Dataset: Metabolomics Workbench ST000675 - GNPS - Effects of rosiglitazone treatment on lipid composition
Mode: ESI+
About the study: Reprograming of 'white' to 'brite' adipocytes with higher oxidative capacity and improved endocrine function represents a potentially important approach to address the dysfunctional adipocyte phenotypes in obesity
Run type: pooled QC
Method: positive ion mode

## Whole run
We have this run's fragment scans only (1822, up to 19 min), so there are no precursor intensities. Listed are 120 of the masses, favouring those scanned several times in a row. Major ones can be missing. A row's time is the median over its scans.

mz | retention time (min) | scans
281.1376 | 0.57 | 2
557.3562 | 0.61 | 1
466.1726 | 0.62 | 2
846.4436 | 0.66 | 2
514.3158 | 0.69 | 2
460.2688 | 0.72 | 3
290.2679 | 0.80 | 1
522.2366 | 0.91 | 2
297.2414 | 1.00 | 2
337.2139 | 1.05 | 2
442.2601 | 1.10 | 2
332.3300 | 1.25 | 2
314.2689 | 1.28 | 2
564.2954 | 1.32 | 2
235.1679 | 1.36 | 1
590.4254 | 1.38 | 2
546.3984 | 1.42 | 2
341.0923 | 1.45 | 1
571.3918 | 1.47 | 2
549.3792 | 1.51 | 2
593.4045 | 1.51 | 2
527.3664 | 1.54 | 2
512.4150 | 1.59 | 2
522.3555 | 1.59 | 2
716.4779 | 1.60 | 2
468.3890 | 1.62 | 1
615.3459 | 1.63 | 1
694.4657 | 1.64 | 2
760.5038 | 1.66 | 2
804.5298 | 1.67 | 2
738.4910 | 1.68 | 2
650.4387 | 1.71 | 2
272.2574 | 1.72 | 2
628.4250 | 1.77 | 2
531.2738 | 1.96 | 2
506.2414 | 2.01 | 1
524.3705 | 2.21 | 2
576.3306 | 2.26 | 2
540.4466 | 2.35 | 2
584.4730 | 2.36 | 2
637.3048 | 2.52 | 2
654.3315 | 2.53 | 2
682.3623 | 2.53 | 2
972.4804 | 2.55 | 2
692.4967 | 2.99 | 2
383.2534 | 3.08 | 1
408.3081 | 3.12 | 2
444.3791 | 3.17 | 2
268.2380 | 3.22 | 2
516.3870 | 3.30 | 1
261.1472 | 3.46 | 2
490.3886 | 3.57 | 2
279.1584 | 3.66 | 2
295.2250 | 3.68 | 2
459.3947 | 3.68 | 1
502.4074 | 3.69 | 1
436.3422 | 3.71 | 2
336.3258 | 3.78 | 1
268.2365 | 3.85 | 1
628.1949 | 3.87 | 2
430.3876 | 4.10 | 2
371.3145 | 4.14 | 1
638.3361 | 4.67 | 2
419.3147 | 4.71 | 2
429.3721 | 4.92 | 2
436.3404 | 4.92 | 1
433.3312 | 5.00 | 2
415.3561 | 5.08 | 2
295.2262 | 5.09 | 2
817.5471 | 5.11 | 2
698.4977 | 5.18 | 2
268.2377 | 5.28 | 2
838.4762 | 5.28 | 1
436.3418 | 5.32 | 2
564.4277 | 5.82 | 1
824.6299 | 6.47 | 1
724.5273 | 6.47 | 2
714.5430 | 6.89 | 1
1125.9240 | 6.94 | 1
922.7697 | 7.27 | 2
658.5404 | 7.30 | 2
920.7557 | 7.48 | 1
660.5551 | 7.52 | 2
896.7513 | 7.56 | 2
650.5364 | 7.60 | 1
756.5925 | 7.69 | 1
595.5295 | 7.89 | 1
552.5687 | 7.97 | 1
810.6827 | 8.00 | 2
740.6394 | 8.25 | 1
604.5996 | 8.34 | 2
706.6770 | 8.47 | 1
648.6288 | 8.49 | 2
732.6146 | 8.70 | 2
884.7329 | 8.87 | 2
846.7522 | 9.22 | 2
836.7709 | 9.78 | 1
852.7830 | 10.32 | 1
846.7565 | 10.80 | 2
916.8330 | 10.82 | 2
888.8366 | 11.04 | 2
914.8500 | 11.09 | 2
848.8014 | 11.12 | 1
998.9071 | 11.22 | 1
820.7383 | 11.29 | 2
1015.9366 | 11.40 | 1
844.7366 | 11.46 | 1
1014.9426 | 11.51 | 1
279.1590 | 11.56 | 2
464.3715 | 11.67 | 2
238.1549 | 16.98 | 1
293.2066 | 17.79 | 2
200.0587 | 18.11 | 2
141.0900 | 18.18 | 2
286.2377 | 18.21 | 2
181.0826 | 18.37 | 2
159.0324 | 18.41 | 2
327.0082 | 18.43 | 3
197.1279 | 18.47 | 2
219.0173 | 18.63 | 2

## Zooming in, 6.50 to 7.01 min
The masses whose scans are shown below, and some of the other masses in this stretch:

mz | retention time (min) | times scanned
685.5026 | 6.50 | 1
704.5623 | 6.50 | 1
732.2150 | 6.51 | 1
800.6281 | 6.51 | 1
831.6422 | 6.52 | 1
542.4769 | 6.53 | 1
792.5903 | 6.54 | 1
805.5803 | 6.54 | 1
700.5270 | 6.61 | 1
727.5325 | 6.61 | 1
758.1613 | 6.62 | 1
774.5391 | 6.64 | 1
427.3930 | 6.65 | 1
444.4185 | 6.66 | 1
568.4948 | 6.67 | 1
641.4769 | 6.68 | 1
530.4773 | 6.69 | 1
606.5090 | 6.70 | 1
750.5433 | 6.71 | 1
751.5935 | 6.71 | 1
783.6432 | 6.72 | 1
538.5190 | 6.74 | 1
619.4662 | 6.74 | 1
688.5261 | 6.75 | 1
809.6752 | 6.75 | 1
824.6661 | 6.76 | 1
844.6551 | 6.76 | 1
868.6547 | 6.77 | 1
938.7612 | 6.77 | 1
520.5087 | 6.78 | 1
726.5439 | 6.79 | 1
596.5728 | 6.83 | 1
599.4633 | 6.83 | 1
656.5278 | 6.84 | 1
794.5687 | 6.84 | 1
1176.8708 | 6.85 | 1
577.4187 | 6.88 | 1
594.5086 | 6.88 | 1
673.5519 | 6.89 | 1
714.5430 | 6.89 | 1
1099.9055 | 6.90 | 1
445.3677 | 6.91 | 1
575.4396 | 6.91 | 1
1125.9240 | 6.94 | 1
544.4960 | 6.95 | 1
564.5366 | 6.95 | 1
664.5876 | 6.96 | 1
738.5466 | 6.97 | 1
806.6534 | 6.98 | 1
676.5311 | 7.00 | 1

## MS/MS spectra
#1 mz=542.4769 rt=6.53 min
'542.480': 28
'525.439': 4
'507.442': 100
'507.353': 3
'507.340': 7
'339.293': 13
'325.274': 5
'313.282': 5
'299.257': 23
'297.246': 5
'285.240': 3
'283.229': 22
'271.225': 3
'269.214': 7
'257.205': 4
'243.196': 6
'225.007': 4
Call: Fragment formulas: 507.442 C32H59O4+, 299.257 C18H35O3+. The ion is C32H64NO5+. Likely class: Glycerolipids.

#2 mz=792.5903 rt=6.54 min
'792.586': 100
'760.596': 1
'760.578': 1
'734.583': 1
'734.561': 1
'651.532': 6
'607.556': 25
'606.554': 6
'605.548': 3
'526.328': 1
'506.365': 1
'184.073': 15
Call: Assigned ions: 605.548 C39H73O4+, 184.073 C5H15NO4P+. Level 3: PC O-38:6 | C46H82NO7P | [M+H]+. Only the total of carbons and double bonds is known.

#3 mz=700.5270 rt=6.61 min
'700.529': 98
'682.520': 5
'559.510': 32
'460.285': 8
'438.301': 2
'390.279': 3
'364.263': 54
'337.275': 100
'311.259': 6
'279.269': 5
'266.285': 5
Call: Mass differences fit C2H8NO4P to 559.510. Tentatively the lipid PE O-34:3 (C39H74NO7P, [M+H]+).

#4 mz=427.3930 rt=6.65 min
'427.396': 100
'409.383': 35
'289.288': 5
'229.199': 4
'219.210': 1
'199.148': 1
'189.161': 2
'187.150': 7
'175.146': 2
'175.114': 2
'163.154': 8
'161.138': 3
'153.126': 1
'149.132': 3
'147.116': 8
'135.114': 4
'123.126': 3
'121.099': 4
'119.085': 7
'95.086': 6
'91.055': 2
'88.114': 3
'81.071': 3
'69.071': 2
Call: Mass differences fit H2O to 409.383. Fragments: 409.383 C30H49+, 147.116 C11H15+. Likely formula C30H50O ([M+H]+, ion C30H51O+). Likely class: Steroids and steroid derivatives.
Ranked candidates for C30H50O [M+H]+: obtusifoliol, C=C(CCC(C)C1CCC2(C)C3=C(CCC12C)C1(C)CCC(O)C(C)C1CC3)C(C)C 22% | cycloeucalenol, C=C(CCC(C)C1CCC2(C)C3CCC4C(C)C(O)CCC45CC35CCC12C)C(C)C 8% | thalianol, CC(C)=CCCC(C)=CCCC(C)C1(C)CCC2=C1CCC1C2(C)CCC(O)C1(C)C 4% | CC(C)CCCC(C)C1CCC2(C)C3C=CC4C(C)(CCC(O)C4(C)C)C3=CCC12C 4% | none of these 62%

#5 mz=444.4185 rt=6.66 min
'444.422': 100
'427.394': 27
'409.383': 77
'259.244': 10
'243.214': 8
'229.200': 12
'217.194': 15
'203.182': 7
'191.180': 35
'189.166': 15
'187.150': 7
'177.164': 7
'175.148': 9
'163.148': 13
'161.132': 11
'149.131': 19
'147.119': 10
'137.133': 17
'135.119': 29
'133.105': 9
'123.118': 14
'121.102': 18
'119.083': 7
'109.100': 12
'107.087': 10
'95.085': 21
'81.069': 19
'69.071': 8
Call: Appears at about the same time as scan 4, and the two masses fit one molecule, C30H50O, as [M+H]+ there and [M+NH4]+ here. That would make the ion C30H54NO+.

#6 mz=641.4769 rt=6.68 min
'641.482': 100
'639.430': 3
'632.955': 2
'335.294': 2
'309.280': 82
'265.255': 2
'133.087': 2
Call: Candidate ion formulas, none certain: C40H65O6+ 0.44. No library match.

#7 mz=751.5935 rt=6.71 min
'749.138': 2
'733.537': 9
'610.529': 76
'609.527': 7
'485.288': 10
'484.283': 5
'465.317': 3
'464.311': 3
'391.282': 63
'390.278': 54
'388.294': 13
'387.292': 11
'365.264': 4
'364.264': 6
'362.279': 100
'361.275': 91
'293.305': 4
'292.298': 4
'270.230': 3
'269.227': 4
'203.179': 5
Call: Candidate ion formulas, none certain: C40H84N2O8P+ 0.09. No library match.

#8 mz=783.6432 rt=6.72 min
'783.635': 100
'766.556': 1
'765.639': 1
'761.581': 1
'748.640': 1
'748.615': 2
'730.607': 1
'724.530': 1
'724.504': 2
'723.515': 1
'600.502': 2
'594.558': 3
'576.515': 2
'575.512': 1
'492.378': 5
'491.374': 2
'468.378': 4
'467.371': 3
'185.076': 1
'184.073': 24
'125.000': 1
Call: Likely the lipid SM 40:3;O2 (C45H87N2O6P, [M+H]+).

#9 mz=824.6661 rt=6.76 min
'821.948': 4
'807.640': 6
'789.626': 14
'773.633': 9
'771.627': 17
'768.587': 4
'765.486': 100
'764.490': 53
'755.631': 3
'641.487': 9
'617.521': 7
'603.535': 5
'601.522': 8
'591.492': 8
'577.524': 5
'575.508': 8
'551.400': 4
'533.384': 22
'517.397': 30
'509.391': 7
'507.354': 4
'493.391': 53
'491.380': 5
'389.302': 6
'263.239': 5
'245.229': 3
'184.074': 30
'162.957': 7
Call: Mass differences fit H2O + NH3 to 789.626. Tentative composition C47H91N3O6P+. This ion alone may not settle the call.

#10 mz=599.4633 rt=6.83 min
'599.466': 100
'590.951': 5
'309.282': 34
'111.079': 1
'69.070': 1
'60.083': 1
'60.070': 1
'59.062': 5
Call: The ion is C36H64NaO5+. This ion alone may not settle the call.

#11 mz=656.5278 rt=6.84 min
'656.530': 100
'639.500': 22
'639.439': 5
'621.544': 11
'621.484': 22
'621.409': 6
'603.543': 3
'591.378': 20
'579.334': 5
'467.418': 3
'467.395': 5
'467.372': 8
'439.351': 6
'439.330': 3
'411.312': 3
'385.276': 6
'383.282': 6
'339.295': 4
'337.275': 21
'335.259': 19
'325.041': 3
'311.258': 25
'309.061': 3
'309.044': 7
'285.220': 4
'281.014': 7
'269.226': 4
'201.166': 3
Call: Mass differences fit NH3 to 639.500. Tentative composition C41H70NO5+. Likely class: Glycerolipids.

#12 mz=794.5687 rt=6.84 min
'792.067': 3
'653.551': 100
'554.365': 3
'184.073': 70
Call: Mass differences fit C2H8NO4P to 653.551. Tentative composition C45H81NO8P+. Likely class: Glycerophospholipids.

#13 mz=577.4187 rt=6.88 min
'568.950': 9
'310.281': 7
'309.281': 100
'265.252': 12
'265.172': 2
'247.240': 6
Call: Candidate ion formulas, none certain: C33H57N2O6+ 0.11. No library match.

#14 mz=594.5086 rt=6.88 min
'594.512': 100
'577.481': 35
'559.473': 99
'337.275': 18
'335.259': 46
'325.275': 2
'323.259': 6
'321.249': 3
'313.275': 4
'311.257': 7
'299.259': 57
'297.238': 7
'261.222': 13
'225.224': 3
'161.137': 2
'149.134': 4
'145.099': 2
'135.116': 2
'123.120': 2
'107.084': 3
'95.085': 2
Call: Fragments: 577.481 C36H65O5+, 559.473 C36H63O4+, 335.259 C21H35O3+, 299.259 C18H35O3+. diacylglycerol; DG 15:0_18:3; C36H64O5; [M+NH4]+.

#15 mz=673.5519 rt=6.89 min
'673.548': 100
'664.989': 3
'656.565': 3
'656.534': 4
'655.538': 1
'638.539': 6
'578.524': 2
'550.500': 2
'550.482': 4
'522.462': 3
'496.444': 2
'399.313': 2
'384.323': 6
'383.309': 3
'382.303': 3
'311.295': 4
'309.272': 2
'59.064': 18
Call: Tentative composition C41H73N2O5+. This ion alone may not settle the call.

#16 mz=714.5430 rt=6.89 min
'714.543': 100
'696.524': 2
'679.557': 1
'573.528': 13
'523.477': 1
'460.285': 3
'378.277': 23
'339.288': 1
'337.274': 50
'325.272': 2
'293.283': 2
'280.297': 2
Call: Mass differences fit C2H8NO4P to 573.528. Tentative composition C40H77NO7P+.

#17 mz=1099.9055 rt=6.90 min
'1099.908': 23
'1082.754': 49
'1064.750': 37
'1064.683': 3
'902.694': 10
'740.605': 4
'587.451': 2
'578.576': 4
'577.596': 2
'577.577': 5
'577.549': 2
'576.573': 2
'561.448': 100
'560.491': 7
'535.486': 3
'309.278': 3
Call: Tentative composition C66H124NaO10+. This ion alone may not settle the call. Much of the strong signal is not assigned to this ion.

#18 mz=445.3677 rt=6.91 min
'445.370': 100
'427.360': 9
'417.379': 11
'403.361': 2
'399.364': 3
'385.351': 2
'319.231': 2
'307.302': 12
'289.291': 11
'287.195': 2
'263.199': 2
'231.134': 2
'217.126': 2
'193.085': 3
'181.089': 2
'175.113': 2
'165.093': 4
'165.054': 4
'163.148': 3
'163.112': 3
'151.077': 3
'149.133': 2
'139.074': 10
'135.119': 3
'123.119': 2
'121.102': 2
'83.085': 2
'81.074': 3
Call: The ion is C29H49O3+.

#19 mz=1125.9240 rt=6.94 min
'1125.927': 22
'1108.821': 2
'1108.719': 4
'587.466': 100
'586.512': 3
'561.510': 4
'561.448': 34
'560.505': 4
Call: Tentative composition C70H125O10+. This ion alone may not settle the call. Much of the strong signal is not assigned to this ion.

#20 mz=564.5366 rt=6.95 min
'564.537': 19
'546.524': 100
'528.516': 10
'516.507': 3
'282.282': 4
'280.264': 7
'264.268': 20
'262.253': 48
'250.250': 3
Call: Mass differences fit 2 H2O to 528.516. Peaks explained: 546.524 C36H68NO2+, 528.516 C36H66NO+, 264.268 C18H34N+, 262.253 C18H32N+. Tentatively the lipid Cer 36:2;O2 (C36H69NO3, [M+H]+).

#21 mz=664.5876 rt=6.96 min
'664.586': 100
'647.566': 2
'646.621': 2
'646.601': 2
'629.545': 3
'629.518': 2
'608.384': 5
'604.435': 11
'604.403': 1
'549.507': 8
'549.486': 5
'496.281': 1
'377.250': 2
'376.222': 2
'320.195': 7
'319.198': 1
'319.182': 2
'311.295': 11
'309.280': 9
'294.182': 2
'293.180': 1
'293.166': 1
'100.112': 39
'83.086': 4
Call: Low-mass fragments fit 100.112 C6H14N+, 83.086 C6H11+. No formula scored well. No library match.

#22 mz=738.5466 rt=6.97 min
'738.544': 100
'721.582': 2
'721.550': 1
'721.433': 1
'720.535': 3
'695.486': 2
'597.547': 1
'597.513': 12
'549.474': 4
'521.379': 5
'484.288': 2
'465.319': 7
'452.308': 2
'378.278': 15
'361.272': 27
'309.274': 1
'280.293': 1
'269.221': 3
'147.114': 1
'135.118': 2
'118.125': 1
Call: Mass differences fit H2O to 720.535. Tentative composition C42H77NO7P+. Likely class: Glycerophospholipids.

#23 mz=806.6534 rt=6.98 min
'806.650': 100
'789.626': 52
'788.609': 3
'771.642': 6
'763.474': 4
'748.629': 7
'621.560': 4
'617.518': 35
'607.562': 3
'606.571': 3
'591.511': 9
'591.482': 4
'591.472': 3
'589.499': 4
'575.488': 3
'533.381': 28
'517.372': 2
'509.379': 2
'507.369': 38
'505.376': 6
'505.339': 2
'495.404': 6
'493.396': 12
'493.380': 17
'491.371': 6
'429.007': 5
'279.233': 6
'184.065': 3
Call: Mass differences fit NH3 to 789.626. Tentative composition C48H88NO8+. A better scan would help confirm this.

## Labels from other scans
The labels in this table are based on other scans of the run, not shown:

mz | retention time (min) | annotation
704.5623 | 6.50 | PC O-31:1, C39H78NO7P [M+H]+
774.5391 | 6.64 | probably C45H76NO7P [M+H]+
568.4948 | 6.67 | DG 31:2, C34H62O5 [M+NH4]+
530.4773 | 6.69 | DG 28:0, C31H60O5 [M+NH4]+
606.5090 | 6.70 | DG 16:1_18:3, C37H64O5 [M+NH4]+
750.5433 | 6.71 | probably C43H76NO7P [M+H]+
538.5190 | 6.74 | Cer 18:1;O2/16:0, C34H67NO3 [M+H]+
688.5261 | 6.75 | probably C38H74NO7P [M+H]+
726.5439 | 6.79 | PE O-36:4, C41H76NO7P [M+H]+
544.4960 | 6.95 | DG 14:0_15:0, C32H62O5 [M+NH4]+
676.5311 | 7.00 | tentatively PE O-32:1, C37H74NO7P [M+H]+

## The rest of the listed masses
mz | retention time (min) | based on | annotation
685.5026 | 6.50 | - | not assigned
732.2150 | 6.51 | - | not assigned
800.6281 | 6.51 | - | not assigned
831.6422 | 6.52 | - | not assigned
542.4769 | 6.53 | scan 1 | C32H64NO5+
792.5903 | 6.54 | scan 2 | PC O-38:6, C46H82NO7P [M+H]+
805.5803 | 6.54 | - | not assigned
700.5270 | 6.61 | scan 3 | tentatively PE O-34:3, C39H74NO7P [M+H]+
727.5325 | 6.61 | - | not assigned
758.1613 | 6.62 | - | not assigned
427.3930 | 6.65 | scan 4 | probably C30H50O [M+H]+
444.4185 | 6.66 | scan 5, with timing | probably [M+NH4]+ of the molecule that gives 427.3930 (C30H50O)
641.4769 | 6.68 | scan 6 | not assigned
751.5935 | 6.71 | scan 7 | not assigned
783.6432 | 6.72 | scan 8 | likely SM 40:3;O2, C45H87N2O6P [M+H]+
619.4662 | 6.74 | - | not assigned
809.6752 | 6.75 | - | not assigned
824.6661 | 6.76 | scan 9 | tentatively C47H91N3O6P+
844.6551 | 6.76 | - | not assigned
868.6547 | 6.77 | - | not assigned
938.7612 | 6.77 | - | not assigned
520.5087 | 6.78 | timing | probably [M+H-H2O]+ of the molecule that gives 538.5190 (Cer 18:1;O2/16:0)
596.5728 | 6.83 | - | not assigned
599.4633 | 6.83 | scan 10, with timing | probably [M+Na]+ of the molecule that gives 594.5086 (DG 15:0_18:3)
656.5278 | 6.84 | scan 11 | tentatively C41H70NO5+
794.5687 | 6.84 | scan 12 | tentatively C45H81NO8P+
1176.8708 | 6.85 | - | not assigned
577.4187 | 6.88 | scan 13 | not assigned
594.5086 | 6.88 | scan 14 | DG 15:0_18:3, C36H64O5 [M+NH4]+
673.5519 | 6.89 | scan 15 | tentatively C41H73N2O5+
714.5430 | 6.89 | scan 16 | tentatively C40H77NO7P+
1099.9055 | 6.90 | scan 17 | tentatively C66H124NaO10+ (the spectrum may be mixed)
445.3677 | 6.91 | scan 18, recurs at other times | C29H49O3+ (perhaps background, or a peak's tail)
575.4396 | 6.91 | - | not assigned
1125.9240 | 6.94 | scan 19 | tentatively C70H125O10+ (the spectrum may be mixed)
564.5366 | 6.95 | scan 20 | tentatively Cer 36:2;O2, C36H69NO3 [M+H]+
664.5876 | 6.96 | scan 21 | not assigned
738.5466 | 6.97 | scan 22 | tentatively C42H77NO7P+
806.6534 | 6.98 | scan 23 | tentatively C48H88NO8+

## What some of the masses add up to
- At 6.65 min, 2 masses probably come from one molecule, C30H50O: 427.3930 [M+H]+ and 444.4185 [M+NH4]+.
- At 6.74 min, 2 masses probably come from one molecule, Cer 18:1;O2/16:0 (C34H67NO3): 538.5190 [M+H]+ and 520.5087 [M+H-H2O]+.
- At 6.88 min, 2 masses probably come from one molecule, DG 15:0_18:3 (C36H64O5): 594.5086 [M+NH4]+ and 599.4633 [M+Na]+.